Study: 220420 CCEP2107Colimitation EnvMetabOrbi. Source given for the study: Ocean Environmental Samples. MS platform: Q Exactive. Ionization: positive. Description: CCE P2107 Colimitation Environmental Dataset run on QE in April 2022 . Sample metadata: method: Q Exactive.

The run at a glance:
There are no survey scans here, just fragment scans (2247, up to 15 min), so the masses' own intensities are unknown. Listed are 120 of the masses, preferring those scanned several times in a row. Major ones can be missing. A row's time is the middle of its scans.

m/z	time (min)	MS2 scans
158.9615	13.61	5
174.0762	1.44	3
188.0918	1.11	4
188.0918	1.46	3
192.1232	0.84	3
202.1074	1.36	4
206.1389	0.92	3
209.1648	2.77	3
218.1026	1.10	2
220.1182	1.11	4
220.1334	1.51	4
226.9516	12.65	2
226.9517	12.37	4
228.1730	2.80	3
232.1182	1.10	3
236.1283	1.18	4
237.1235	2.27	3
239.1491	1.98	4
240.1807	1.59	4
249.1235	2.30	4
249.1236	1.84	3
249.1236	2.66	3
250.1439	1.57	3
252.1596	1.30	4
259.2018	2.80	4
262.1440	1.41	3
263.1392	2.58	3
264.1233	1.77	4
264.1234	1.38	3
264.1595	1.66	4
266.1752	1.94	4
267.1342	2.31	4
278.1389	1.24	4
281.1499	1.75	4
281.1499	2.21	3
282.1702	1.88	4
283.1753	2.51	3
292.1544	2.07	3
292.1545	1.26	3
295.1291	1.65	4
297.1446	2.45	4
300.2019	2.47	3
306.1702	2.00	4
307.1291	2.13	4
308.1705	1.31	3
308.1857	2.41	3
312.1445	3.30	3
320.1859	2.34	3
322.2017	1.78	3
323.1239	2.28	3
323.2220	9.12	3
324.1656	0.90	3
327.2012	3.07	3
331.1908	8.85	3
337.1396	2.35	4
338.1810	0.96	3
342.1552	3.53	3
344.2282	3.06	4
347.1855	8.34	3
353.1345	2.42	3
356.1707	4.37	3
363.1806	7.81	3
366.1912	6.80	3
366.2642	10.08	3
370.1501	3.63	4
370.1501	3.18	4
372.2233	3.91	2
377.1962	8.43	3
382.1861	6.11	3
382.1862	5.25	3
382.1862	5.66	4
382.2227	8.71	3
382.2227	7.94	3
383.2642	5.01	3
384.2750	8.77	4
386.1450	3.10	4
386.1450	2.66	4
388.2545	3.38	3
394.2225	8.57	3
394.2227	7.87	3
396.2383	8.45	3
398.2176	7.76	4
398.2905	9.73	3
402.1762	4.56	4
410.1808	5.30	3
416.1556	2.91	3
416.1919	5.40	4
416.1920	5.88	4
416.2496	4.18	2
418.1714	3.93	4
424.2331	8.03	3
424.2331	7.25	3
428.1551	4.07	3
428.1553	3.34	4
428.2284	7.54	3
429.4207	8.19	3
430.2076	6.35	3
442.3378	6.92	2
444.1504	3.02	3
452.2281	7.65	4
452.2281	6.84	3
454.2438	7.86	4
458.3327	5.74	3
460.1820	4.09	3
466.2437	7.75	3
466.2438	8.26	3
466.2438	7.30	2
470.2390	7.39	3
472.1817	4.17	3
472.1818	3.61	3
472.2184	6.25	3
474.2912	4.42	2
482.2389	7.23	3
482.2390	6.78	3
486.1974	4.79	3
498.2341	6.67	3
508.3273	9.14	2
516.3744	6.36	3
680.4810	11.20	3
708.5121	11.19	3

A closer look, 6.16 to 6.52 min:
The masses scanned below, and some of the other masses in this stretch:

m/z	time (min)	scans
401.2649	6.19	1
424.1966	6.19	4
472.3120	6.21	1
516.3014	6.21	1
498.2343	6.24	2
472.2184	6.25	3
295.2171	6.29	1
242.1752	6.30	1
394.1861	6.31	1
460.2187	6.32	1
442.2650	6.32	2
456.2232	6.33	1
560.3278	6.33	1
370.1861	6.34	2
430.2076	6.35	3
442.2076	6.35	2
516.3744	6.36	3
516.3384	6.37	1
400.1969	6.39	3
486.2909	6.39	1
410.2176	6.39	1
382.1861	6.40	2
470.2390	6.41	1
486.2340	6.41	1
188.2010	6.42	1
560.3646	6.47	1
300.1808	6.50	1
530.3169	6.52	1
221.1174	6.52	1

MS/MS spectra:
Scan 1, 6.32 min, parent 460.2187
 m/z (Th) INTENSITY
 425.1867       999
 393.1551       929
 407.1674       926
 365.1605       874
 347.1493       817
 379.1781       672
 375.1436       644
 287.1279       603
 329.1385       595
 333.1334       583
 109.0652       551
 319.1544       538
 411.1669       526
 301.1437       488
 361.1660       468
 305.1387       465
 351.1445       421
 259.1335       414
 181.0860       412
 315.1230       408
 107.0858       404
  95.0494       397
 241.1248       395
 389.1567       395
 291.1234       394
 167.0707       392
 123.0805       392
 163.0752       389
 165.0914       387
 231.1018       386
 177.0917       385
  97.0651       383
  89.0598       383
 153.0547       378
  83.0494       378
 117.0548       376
Likely formula C21H30O10 ([M+NH4]+, ion C21H34NO10+). (p = 0.82).
Peak formulas, by exact mass: m/z 83.0494 C5H7O+; m/z 89.0598 C4H9O2+; m/z 95.0494 C6H7O+; m/z 97.0651 C6H9O+; m/z 107.0858 C8H11+; m/z 109.0652 C7H9O+; m/z 117.0548 C5H9O3+; m/z 123.0805 C8H11O+; m/z 153.0547 C8H9O3+; m/z 163.0752 C10H11O2+; m/z 165.0914 C10H13O2+; m/z 167.0707 C9H11O3+; m/z 177.0917 C11H13O2+; m/z 181.0860 C10H13O3+; m/z 231.1018 C14H15O3+; m/z 301.1437 C18H21O4+; m/z 315.1230 C18H19O5+; m/z 319.1544 C18H23O5+; m/z 329.1385 C19H21O5+; m/z 333.1334 C18H21O6+; m/z 347.1493 C19H23O6+; m/z 351.1445 C18H23O7+; m/z 361.1660 C20H25O6+; m/z 365.1605 C19H25O7+; m/z 375.1436 C20H23O7+; m/z 393.1551 C20H25O8+

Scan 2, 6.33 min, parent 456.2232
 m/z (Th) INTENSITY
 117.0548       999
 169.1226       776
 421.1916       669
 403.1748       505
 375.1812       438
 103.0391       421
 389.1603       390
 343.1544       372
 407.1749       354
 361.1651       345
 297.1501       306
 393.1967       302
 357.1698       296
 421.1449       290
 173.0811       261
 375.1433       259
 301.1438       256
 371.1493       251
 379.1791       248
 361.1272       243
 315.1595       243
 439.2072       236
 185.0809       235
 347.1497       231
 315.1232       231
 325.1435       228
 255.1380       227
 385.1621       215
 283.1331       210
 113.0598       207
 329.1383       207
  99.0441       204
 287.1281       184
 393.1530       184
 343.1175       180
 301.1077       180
Likely formula C22H30O9 ([M+NH4]+, ion C22H34NO9+). (p = 0.92).
Peak formulas, by exact mass: m/z 99.0441 C5H7O2+; m/z 103.0391 C4H7O3+; m/z 113.0598 C6H9O2+; m/z 117.0548 C5H9O3+; m/z 169.1226 C10H17O2+; m/z 173.0811 C8H13O4+; m/z 185.0809 C9H13O4+; m/z 315.1595 C19H23O4+; m/z 325.1435 C20H21O4+; m/z 329.1383 C19H21O5+; m/z 343.1175 C19H19O6+; m/z 343.1544 C20H23O5+; m/z 347.1497 C19H23O6+; m/z 357.1698 C21H25O5+; m/z 361.1651 C20H25O6+; m/z 371.1493 C21H23O6+; m/z 375.1433 C20H23O7+; m/z 375.1812 C21H27O6+; m/z 389.1603 C21H25O7+; m/z 403.1748 C22H27O7+ (loss of 2 H2O + NH3)

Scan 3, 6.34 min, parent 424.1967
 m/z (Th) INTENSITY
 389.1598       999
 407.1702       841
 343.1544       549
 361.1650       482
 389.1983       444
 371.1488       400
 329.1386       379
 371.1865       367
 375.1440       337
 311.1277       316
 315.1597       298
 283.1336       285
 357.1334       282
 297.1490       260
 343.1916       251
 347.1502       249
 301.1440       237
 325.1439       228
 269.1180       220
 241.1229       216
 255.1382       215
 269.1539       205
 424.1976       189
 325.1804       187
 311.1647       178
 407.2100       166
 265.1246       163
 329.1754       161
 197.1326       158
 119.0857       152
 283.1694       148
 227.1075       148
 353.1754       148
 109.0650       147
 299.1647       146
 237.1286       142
Likely formula C21H26O8 ([M+NH4]+, ion C21H30NO8+). (p = 0.95).
Peak formulas, by exact mass: m/z 109.0650 C7H9O+; m/z 119.0857 C9H11+; m/z 197.1326 C15H17+; m/z 227.1075 C15H15O2+ (loss of C6H15NO6); m/z 241.1229 C16H17O2+ (loss of C5H13NO6); m/z 255.1382 C17H19O2+ (loss of C4H11NO6); m/z 269.1539 C18H21O2+ (loss of C3H9NO6); m/z 283.1336 C18H19O3+; m/z 283.1694 C19H23O2+ (loss of C2H7NO6); m/z 297.1490 C19H21O3+; m/z 299.1647 C19H23O3+ (loss of C2H7NO5); m/z 301.1440 C18H21O4+ (loss of C3H9NO4); m/z 311.1277 C19H19O4+; m/z 311.1647 C20H23O3+; m/z 315.1597 C19H23O4+ (loss of C2H7NO4); m/z 325.1439 C20H21O4+; m/z 329.1386 C19H21O5+; m/z 329.1754 C20H25O4+ (loss of CH5NO4); m/z 343.1544 C20H23O5+; m/z 347.1502 C19H23O6+ (loss of C2H7NO2); m/z 357.1334 C20H21O6+; m/z 361.1650 C20H25O6+ (loss of CH5NO2); m/z 371.1488 C21H23O6+ (loss of 2 H2O + NH3); m/z 375.1440 C20H23O7+; m/z 389.1598 C21H25O7+ (loss of H2O + NH3); m/z 407.1702 C21H27O8+ (loss of NH3); m/z 424.1976 C21H30NO8+ precursor

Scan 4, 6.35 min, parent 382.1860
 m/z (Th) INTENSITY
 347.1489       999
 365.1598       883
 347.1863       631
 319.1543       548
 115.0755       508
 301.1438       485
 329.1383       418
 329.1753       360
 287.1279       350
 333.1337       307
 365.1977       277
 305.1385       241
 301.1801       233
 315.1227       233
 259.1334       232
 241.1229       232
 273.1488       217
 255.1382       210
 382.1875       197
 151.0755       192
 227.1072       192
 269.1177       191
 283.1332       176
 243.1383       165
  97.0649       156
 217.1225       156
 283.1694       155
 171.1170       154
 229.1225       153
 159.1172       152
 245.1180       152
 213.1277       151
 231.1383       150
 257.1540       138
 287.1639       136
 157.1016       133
Likely formula C19H24O7 ([M+NH4]+, ion C19H28NO7+). (p = 0.94).
Peak formulas, by exact mass: m/z 97.0649 C6H9O+; m/z 115.0755 C6H11O2+; m/z 151.0755 C9H11O2+; m/z 157.1016 C12H13+; m/z 159.1172 C12H15+; m/z 171.1170 C13H15+; m/z 213.1277 C15H17O+ (loss of C4H11NO6); m/z 217.1225 C14H17O2+ (loss of C5H11NO5); m/z 229.1225 C15H17O2+ (loss of C4H11NO5); m/z 231.1383 C15H19O2+ (loss of C4H9NO5); m/z 241.1229 C16H17O2+; m/z 243.1383 C16H19O2+ (loss of C3H9NO5); m/z 245.1180 C15H17O3+ (loss of C4H11NO4); m/z 255.1382 C17H19O2+; m/z 257.1540 C17H21O2+ (loss of C2H7NO5); m/z 259.1334 C16H19O3+ (loss of C3H9NO4); m/z 269.1177 C17H17O3+; m/z 273.1488 C17H21O3+ (loss of C2H7NO4); m/z 283.1332 C18H19O3+; m/z 287.1279 C17H19O4+; m/z 287.1639 C18H23O3+ (loss of CH5NO4); m/z 301.1438 C18H21O4+; m/z 305.1385 C17H21O5+ (loss of C2H7NO2); m/z 315.1227 C18H19O5+; m/z 319.1543 C18H23O5+ (loss of CH5NO2); m/z 329.1383 C19H21O5+ (loss of 2 H2O + NH3); m/z 333.1337 C18H21O6+; m/z 347.1489 C19H23O6+ (loss of H2O + NH3); m/z 365.1598 C19H25O7+ (loss of NH3); m/z 382.1875 C19H28NO7+ precursor

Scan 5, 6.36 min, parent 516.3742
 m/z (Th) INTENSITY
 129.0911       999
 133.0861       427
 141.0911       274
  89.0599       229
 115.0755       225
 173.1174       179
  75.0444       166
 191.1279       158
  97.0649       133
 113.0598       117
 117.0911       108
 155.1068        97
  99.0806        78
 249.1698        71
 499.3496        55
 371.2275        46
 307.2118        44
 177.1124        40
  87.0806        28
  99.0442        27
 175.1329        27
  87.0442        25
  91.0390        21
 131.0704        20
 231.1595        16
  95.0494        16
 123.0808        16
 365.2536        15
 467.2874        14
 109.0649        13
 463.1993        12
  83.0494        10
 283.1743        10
Likely formula C24H50O10 ([M+NH4]+, ion C24H54NO10+). (p = 0.96).
Peak formulas, by exact mass: m/z 75.0444 C3H7O2+; m/z 89.0599 C4H9O2+; m/z 97.0649 C6H9O+; m/z 99.0806 C6H11O+; m/z 113.0598 C6H9O2+; m/z 115.0755 C6H11O2+; m/z 117.0911 C6H13O2+; m/z 129.0911 C7H13O2+; m/z 133.0861 C6H13O3+; m/z 141.0911 C8H13O2+; m/z 155.1068 C9H15O2+; m/z 173.1174 C9H17O3+; m/z 191.1279 C9H19O4+; m/z 249.1698 C12H25O5+; m/z 371.2275 C16H35O9+ (loss of C8H19NO); m/z 499.3496 C24H51O10+ (loss of NH3)

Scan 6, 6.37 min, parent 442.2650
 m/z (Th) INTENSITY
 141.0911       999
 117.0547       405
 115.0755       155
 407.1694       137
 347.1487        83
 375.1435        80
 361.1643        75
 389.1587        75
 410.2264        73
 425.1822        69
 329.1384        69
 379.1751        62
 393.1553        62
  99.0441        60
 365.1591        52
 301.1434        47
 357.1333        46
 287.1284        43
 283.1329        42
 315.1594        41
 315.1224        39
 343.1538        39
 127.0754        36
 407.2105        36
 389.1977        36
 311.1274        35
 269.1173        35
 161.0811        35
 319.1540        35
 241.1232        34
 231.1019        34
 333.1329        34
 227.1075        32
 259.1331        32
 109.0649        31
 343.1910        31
Likely formula C19H36O10 ([M+NH4]+, ion C19H40NO10+). (p = 0.88). Class: Carboxylic acids and derivatives.
Peak formulas, by exact mass: m/z 99.0441 C5H7O2+; m/z 115.0755 C6H11O2+; m/z 117.0547 C5H9O3+; m/z 141.0911 C8H13O2+

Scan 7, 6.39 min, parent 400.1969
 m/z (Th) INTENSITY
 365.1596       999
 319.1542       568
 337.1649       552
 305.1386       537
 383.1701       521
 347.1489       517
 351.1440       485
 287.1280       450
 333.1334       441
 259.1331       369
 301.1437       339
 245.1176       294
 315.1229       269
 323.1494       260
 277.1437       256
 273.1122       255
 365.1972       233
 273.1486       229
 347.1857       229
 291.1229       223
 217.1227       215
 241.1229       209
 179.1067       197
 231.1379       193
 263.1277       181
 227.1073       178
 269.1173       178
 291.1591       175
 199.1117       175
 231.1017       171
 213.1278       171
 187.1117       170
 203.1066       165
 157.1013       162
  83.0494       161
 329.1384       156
Likely formula C19H26O8 ([M+NH4]+, ion C19H30NO8+). (p = 0.97).
Peak formulas, by exact mass: m/z 83.0494 C5H7O+; m/z 157.1013 C12H13+; m/z 179.1067 C11H15O2+; m/z 187.1117 C13H15O+; m/z 199.1117 C14H15O+; m/z 203.1066 C13H15O2+ (loss of C6H15NO6); m/z 213.1278 C15H17O+; m/z 217.1227 C14H17O2+ (loss of C5H13NO6); m/z 231.1379 C15H19O2+ (loss of C4H11NO6); m/z 241.1229 C16H17O2+; m/z 259.1331 C16H19O3+; m/z 263.1277 C15H19O4+ (loss of C4H11NO4); m/z 269.1173 C17H17O3+; m/z 273.1122 C16H17O4+; m/z 273.1486 C17H21O3+; m/z 277.1437 C16H21O4+ (loss of C3H9NO4); m/z 287.1280 C17H19O4+; m/z 291.1229 C16H19O5+; m/z 291.1591 C17H23O4+ (loss of C2H7NO4); m/z 301.1437 C18H21O4+; m/z 305.1386 C17H21O5+; m/z 315.1229 C18H19O5+; m/z 319.1542 C18H23O5+; m/z 323.1494 C17H23O6+ (loss of C2H7NO2); m/z 329.1384 C19H21O5+; m/z 333.1334 C18H21O6+; m/z 337.1649 C18H25O6+ (loss of CH5NO2); m/z 347.1489 C19H23O6+ (loss of 2 H2O + NH3); m/z 351.1440 C18H23O7+; m/z 365.1596 C19H25O7+ (loss of H2O + NH3); m/z 383.1701 C19H27O8+ (loss of NH3)

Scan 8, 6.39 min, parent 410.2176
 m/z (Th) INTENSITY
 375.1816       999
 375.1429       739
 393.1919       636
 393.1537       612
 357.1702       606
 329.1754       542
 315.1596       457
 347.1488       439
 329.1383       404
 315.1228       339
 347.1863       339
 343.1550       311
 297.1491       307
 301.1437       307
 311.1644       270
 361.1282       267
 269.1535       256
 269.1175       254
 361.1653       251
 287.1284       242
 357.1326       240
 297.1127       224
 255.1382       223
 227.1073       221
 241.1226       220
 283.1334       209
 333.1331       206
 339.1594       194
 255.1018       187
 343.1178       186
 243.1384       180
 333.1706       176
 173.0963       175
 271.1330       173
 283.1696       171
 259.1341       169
Likely formula C21H28O7 ([M+NH4]+, ion C21H32NO7+). (p = 0.96).
Peak formulas, by exact mass: m/z 173.0963 C12H13O+; m/z 243.1384 C16H19O2+ (loss of C5H13NO5); m/z 259.1341 C16H19O3+ (loss of C5H13NO4); m/z 269.1535 C18H21O2+; m/z 283.1334 C18H19O3+; m/z 283.1696 C19H23O2+; m/z 297.1127 C18H17O4+; m/z 297.1491 C19H21O3+; m/z 301.1437 C18H21O4+; m/z 311.1644 C20H23O3+; m/z 315.1228 C18H19O5+; m/z 315.1596 C19H23O4+; m/z 329.1383 C19H21O5+; m/z 329.1754 C20H25O4+; m/z 333.1331 C18H21O6+; m/z 333.1706 C19H25O5+ (loss of C2H7NO2); m/z 339.1594 C21H23O4+; m/z 343.1550 C20H23O5+; m/z 347.1488 C19H23O6+; m/z 347.1863 C20H27O5+ (loss of CH5NO2); m/z 357.1702 C21H25O5+ (loss of 2 H2O + NH3); m/z 361.1653 C20H25O6+; m/z 375.1816 C21H27O6+ (loss of H2O + NH3); m/z 393.1919 C21H29O7+ (loss of NH3)

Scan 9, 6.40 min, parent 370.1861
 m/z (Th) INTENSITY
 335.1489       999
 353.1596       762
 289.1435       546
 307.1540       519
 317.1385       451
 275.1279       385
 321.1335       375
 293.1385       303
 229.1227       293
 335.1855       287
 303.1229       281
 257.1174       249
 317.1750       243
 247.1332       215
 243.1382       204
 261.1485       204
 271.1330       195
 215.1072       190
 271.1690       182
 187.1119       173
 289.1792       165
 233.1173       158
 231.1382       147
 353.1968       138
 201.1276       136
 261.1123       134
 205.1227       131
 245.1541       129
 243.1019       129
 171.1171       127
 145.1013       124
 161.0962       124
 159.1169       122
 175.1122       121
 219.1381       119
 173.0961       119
Likely formula C18H24O7 ([M+NH4]+, ion C18H28NO7+). (p = 0.99).
Peak formulas, by exact mass: m/z 145.1013 C11H13+; m/z 159.1169 C12H15+; m/z 161.0962 C11H13O+; m/z 171.1171 C13H15+ (loss of C5H13NO7); m/z 173.0961 C12H13O+ (loss of C6H15NO6); m/z 175.1122 C12H15O+ (loss of C6H13NO6); m/z 187.1119 C13H15O+ (loss of C5H13NO6); m/z 201.1276 C14H17O+ (loss of C4H11NO6); m/z 205.1227 C13H17O2+ (loss of C5H11NO5); m/z 219.1381 C14H19O2+ (loss of C4H9NO5); m/z 229.1227 C15H17O2+; m/z 231.1382 C15H19O2+ (loss of C3H9NO5); m/z 233.1173 C14H17O3+ (loss of C4H11NO4); m/z 243.1019 C15H15O3+; m/z 243.1382 C16H19O2+; m/z 245.1541 C16H21O2+ (loss of C2H7NO5); m/z 247.1332 C15H19O3+ (loss of C3H9NO4); m/z 257.1174 C16H17O3+; m/z 261.1123 C15H17O4+; m/z 261.1485 C16H21O3+ (loss of C2H7NO4); m/z 271.1330 C17H19O3+; m/z 275.1279 C16H19O4+; m/z 289.1435 C17H21O4+; m/z 293.1385 C16H21O5+ (loss of C2H7NO2); m/z 303.1229 C17H19O5+; m/z 307.1540 C17H23O5+ (loss of CH5NO2); m/z 317.1385 C18H21O5+ (loss of 2 H2O + NH3); m/z 321.1335 C17H21O6+; m/z 335.1489 C18H23O6+ (loss of H2O + NH3); m/z 353.1596 C18H25O7+ (loss of NH3)

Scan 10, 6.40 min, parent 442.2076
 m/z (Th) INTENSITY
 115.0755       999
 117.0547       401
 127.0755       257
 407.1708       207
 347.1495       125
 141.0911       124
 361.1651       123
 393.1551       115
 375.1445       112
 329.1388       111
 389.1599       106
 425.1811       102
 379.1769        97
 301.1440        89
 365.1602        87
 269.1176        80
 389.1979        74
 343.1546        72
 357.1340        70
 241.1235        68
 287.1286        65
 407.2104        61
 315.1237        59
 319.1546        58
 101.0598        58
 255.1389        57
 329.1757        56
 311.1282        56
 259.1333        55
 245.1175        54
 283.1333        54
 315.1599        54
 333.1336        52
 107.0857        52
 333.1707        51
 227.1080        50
Likely formula C21H28O9 ([M+NH4]+, ion C21H32NO9+). (p = 0.97).
Peak formulas, by exact mass: m/z 101.0598 C5H9O2+; m/z 107.0857 C8H11+; m/z 115.0755 C6H11O2+; m/z 117.0547 C5H9O3+; m/z 127.0755 C7H11O2+; m/z 141.0911 C8H13O2+; m/z 241.1235 C16H17O2+; m/z 245.1175 C15H17O3+ (loss of C6H15NO6); m/z 259.1333 C16H19O3+ (loss of C5H13NO6); m/z 283.1333 C18H19O3+; m/z 301.1440 C18H21O4+; m/z 311.1282 C19H19O4+; m/z 315.1237 C18H19O5+; m/z 315.1599 C19H23O4+; m/z 319.1546 C18H23O5+ (loss of C3H9NO4); m/z 329.1388 C19H21O5+; m/z 329.1757 C20H25O4+; m/z 333.1336 C18H21O6+; m/z 333.1707 C19H25O5+ (loss of C2H7NO4); m/z 343.1546 C20H23O5+; m/z 347.1495 C19H23O6+; m/z 357.1340 C20H21O6+; m/z 361.1651 C20H25O6+; m/z 365.1602 C19H25O7+ (loss of C2H7NO2); m/z 375.1445 C20H23O7+; m/z 389.1599 C21H25O7+ (loss of 2 H2O + NH3); m/z 393.1551 C20H25O8+; m/z 407.1708 C21H27O8+ (loss of H2O + NH3); m/z 425.1811 C21H29O9+ (loss of NH3)

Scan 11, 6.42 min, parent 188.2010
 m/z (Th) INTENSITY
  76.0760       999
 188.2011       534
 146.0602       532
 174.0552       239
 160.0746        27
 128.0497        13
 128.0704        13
Likely formula C11H25NO ([M+H]+, ion C11H26NO+). (p = 0.82).
Possible structures for C11H25NO [M+H]+ (probability): 3-(octan-3-ylamino)propan-1-ol, CCCCCC(CC)NCCCO, p=12%; CCCCC(CC)COCCCN, p=4%; something else, p=84%
Peak formulas, by exact mass: m/z 76.0760 C3H10NO+ (loss of C8H16); m/z 188.2011 C11H26NO+ precursor

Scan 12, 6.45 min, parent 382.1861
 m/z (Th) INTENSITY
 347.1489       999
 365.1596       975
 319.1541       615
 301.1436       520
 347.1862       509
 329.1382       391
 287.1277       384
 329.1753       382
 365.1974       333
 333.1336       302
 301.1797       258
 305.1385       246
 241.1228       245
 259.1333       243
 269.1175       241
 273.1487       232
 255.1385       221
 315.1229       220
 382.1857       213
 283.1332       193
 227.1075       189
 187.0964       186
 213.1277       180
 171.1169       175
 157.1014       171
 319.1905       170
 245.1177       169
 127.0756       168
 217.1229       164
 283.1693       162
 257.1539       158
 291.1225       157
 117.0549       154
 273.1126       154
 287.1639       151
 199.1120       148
Likely formula C19H24O7 ([M+NH4]+, ion C19H28NO7+). (p = 0.94).
Peak formulas, by exact mass: m/z 117.0549 C5H9O3+; m/z 127.0756 C7H11O2+; m/z 157.1014 C12H13+; m/z 171.1169 C13H15+; m/z 187.0964 C9H15O4+ (loss of C10H13NO3); m/z 199.1120 C14H15O+ (loss of C5H13NO6); m/z 213.1277 C15H17O+ (loss of C4H11NO6); m/z 217.1229 C14H17O2+ (loss of C5H11NO5); m/z 241.1228 C16H17O2+; m/z 245.1177 C15H17O3+ (loss of C4H11NO4); m/z 255.1385 C17H19O2+; m/z 257.1539 C17H21O2+ (loss of C2H7NO5); m/z 259.1333 C16H19O3+ (loss of C3H9NO4); m/z 269.1175 C17H17O3+; m/z 273.1126 C16H17O4+; m/z 273.1487 C17H21O3+ (loss of C2H7NO4); m/z 283.1332 C18H19O3+; m/z 287.1277 C17H19O4+; m/z 287.1639 C18H23O3+ (loss of CH5NO4); m/z 291.1225 C16H19O5+ (loss of C3H9NO2); m/z 301.1436 C18H21O4+; m/z 305.1385 C17H21O5+ (loss of C2H7NO2); m/z 315.1229 C18H19O5+; m/z 319.1541 C18H23O5+ (loss of CH5NO2); m/z 329.1382 C19H21O5+ (loss of 2 H2O + NH3); m/z 333.1336 C18H21O6+; m/z 347.1489 C19H23O6+ (loss of H2O + NH3); m/z 365.1596 C19H25O7+ (loss of NH3); m/z 382.1857 C19H28NO7+ precursor

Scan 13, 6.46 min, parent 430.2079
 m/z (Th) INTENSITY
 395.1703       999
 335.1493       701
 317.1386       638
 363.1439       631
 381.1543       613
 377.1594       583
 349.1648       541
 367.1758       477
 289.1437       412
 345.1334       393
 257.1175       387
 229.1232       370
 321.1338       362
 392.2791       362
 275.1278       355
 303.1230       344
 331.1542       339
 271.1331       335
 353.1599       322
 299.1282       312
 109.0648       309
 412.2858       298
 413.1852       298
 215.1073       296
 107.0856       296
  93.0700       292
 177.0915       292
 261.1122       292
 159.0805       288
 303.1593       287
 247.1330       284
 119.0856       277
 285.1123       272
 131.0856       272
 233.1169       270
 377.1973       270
Likely formula C20H28O9 ([M+NH4]+, ion C20H32NO9+). (p = 0.96).
Peak formulas, by exact mass: m/z 93.0700 C7H9+; m/z 107.0856 C8H11+; m/z 109.0648 C7H9O+; m/z 119.0856 C9H11+; m/z 131.0856 C10H11+; m/z 159.0805 C11H11O+; m/z 177.0915 C11H13O2+; m/z 215.1073 C14H15O2+; m/z 229.1232 C15H17O2+; m/z 233.1169 C14H17O3+ (loss of C6H15NO6); m/z 247.1330 C15H19O3+ (loss of C5H13NO6); m/z 271.1331 C17H19O3+; m/z 285.1123 C17H17O4+; m/z 289.1437 C17H21O4+; m/z 299.1282 C18H19O4+; m/z 303.1230 C17H19O5+; m/z 303.1593 C18H23O4+; m/z 317.1386 C18H21O5+; m/z 321.1338 C17H21O6+; m/z 331.1542 C19H23O5+; m/z 335.1493 C18H23O6+; m/z 345.1334 C19H21O6+; m/z 349.1648 C19H25O6+; m/z 353.1599 C18H25O7+ (loss of C2H7NO2); m/z 363.1439 C19H23O7+; m/z 367.1758 C19H27O7+ (loss of CH5NO2); m/z 377.1594 C20H25O7+ (loss of 2 H2O + NH3); m/z 381.1543 C19H25O8+; m/z 395.1703 C20H27O8+ (loss of H2O + NH3)

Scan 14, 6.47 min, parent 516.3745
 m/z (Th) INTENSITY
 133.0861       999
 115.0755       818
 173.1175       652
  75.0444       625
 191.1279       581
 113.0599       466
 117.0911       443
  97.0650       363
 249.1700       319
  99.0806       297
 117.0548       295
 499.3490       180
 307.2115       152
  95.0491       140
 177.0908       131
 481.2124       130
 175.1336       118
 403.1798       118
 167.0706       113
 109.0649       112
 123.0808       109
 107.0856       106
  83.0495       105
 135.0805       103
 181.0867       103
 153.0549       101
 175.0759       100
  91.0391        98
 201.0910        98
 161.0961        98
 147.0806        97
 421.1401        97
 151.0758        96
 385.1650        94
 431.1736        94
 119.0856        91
Likely formula C24H50O10 ([M+NH4]+, ion C24H54NO10+). (p = 0.91).
Peak formulas, by exact mass: m/z 75.0444 C3H7O2+; m/z 83.0495 C5H7O+; m/z 91.0391 C3H7O3+; m/z 95.0491 C6H7O+; m/z 97.0650 C6H9O+; m/z 99.0806 C6H11O+; m/z 107.0856 C8H11+; m/z 109.0649 C7H9O+; m/z 113.0599 C6H9O2+; m/z 115.0755 C6H11O2+; m/z 117.0548 C5H9O3+; m/z 117.0911 C6H13O2+; m/z 119.0856 C9H11+; m/z 123.0808 C8H11O+; m/z 133.0861 C6H13O3+; m/z 135.0805 C9H11O+; m/z 147.0806 C10H11O+; m/z 151.0758 C9H11O2+; m/z 153.0549 C8H9O3+; m/z 161.0961 C11H13O+; m/z 167.0706 C9H11O3+; m/z 173.1175 C9H17O3+; m/z 175.0759 C11H11O2+; m/z 175.1336 C9H19O3+; m/z 177.0908 C11H13O2+; m/z 181.0867 C10H13O3+; m/z 191.1279 C9H19O4+; m/z 201.0910 C13H13O2+; m/z 249.1700 C12H25O5+; m/z 499.3490 C24H51O10+ (loss of NH3)

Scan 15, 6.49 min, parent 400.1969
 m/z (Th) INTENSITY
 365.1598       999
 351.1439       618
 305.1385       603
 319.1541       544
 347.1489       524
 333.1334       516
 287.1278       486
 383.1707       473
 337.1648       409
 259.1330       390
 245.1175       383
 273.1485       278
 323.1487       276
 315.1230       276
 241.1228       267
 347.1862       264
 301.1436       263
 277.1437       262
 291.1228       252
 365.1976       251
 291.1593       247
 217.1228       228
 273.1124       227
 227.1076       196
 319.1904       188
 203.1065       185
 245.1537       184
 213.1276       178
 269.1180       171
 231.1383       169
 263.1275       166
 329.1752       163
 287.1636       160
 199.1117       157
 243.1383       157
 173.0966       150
Likely formula C19H26O8 ([M+NH4]+, ion C19H30NO8+). (p = 0.98).
Peak formulas, by exact mass: m/z 173.0966 C12H13O+; m/z 199.1117 C14H15O+; m/z 203.1065 C13H15O2+ (loss of C6H15NO6); m/z 213.1276 C15H17O+; m/z 217.1228 C14H17O2+ (loss of C5H13NO6); m/z 231.1383 C15H19O2+ (loss of C4H11NO6); m/z 241.1228 C16H17O2+; m/z 243.1383 C16H19O2+; m/z 245.1537 C16H21O2+ (loss of C3H9NO6); m/z 259.1330 C16H19O3+; m/z 263.1275 C15H19O4+ (loss of C4H11NO4); m/z 269.1180 C17H17O3+; m/z 273.1124 C16H17O4+; m/z 273.1485 C17H21O3+; m/z 277.1437 C16H21O4+ (loss of C3H9NO4); m/z 287.1278 C17H19O4+; m/z 287.1636 C18H23O3+; m/z 291.1228 C16H19O5+; m/z 291.1593 C17H23O4+ (loss of C2H7NO4); m/z 301.1436 C18H21O4+; m/z 305.1385 C17H21O5+; m/z 315.1230 C18H19O5+; m/z 319.1541 C18H23O5+; m/z 323.1487 C17H23O6+ (loss of C2H7NO2); m/z 333.1334 C18H21O6+; m/z 337.1648 C18H25O6+ (loss of CH5NO2); m/z 347.1489 C19H23O6+ (loss of 2 H2O + NH3); m/z 351.1439 C18H23O7+; m/z 365.1598 C19H25O7+ (loss of H2O + NH3); m/z 383.1707 C19H27O8+ (loss of NH3)

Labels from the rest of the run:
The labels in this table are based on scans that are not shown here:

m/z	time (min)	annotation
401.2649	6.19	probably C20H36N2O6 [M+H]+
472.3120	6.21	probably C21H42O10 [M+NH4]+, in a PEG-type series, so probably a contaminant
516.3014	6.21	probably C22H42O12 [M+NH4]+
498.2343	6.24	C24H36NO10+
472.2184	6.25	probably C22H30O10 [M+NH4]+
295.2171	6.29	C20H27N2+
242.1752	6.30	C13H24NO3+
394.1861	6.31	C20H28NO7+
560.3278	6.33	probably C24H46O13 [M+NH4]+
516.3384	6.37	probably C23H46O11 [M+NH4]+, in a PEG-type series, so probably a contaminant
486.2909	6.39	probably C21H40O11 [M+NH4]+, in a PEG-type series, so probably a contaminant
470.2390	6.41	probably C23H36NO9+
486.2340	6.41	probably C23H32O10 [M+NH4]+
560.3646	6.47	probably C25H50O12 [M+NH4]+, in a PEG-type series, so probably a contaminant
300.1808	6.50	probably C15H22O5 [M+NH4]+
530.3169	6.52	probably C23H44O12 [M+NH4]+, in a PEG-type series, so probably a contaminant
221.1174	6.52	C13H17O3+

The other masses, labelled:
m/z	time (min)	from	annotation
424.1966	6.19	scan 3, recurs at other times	probably C21H26O8 [M+NH4]+ (perhaps background, or a peak's tail)
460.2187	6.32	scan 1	probably C21H30O10 [M+NH4]+
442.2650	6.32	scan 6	probably C19H36O10 [M+NH4]+, in a PEG-type series, so probably a contaminant
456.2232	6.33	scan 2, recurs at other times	probably C22H30O9 [M+NH4]+ (perhaps background, or a peak's tail)
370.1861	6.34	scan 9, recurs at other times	probably C18H24O7 [M+NH4]+ (perhaps background, or a peak's tail)
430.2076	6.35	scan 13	probably C20H28O9 [M+NH4]+
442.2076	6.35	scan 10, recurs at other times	probably C21H28O9 [M+NH4]+ (perhaps background, or a peak's tail)
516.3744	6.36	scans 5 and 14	probably C24H50O10 [M+NH4]+
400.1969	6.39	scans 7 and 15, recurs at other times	probably C19H26O8 [M+NH4]+ (perhaps background, or a peak's tail)
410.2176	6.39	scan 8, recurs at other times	probably C21H28O7 [M+NH4]+ (perhaps background, or a peak's tail)
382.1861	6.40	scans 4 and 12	probably C19H24O7 [M+NH4]+
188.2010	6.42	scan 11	probably C11H25NO [M+H]+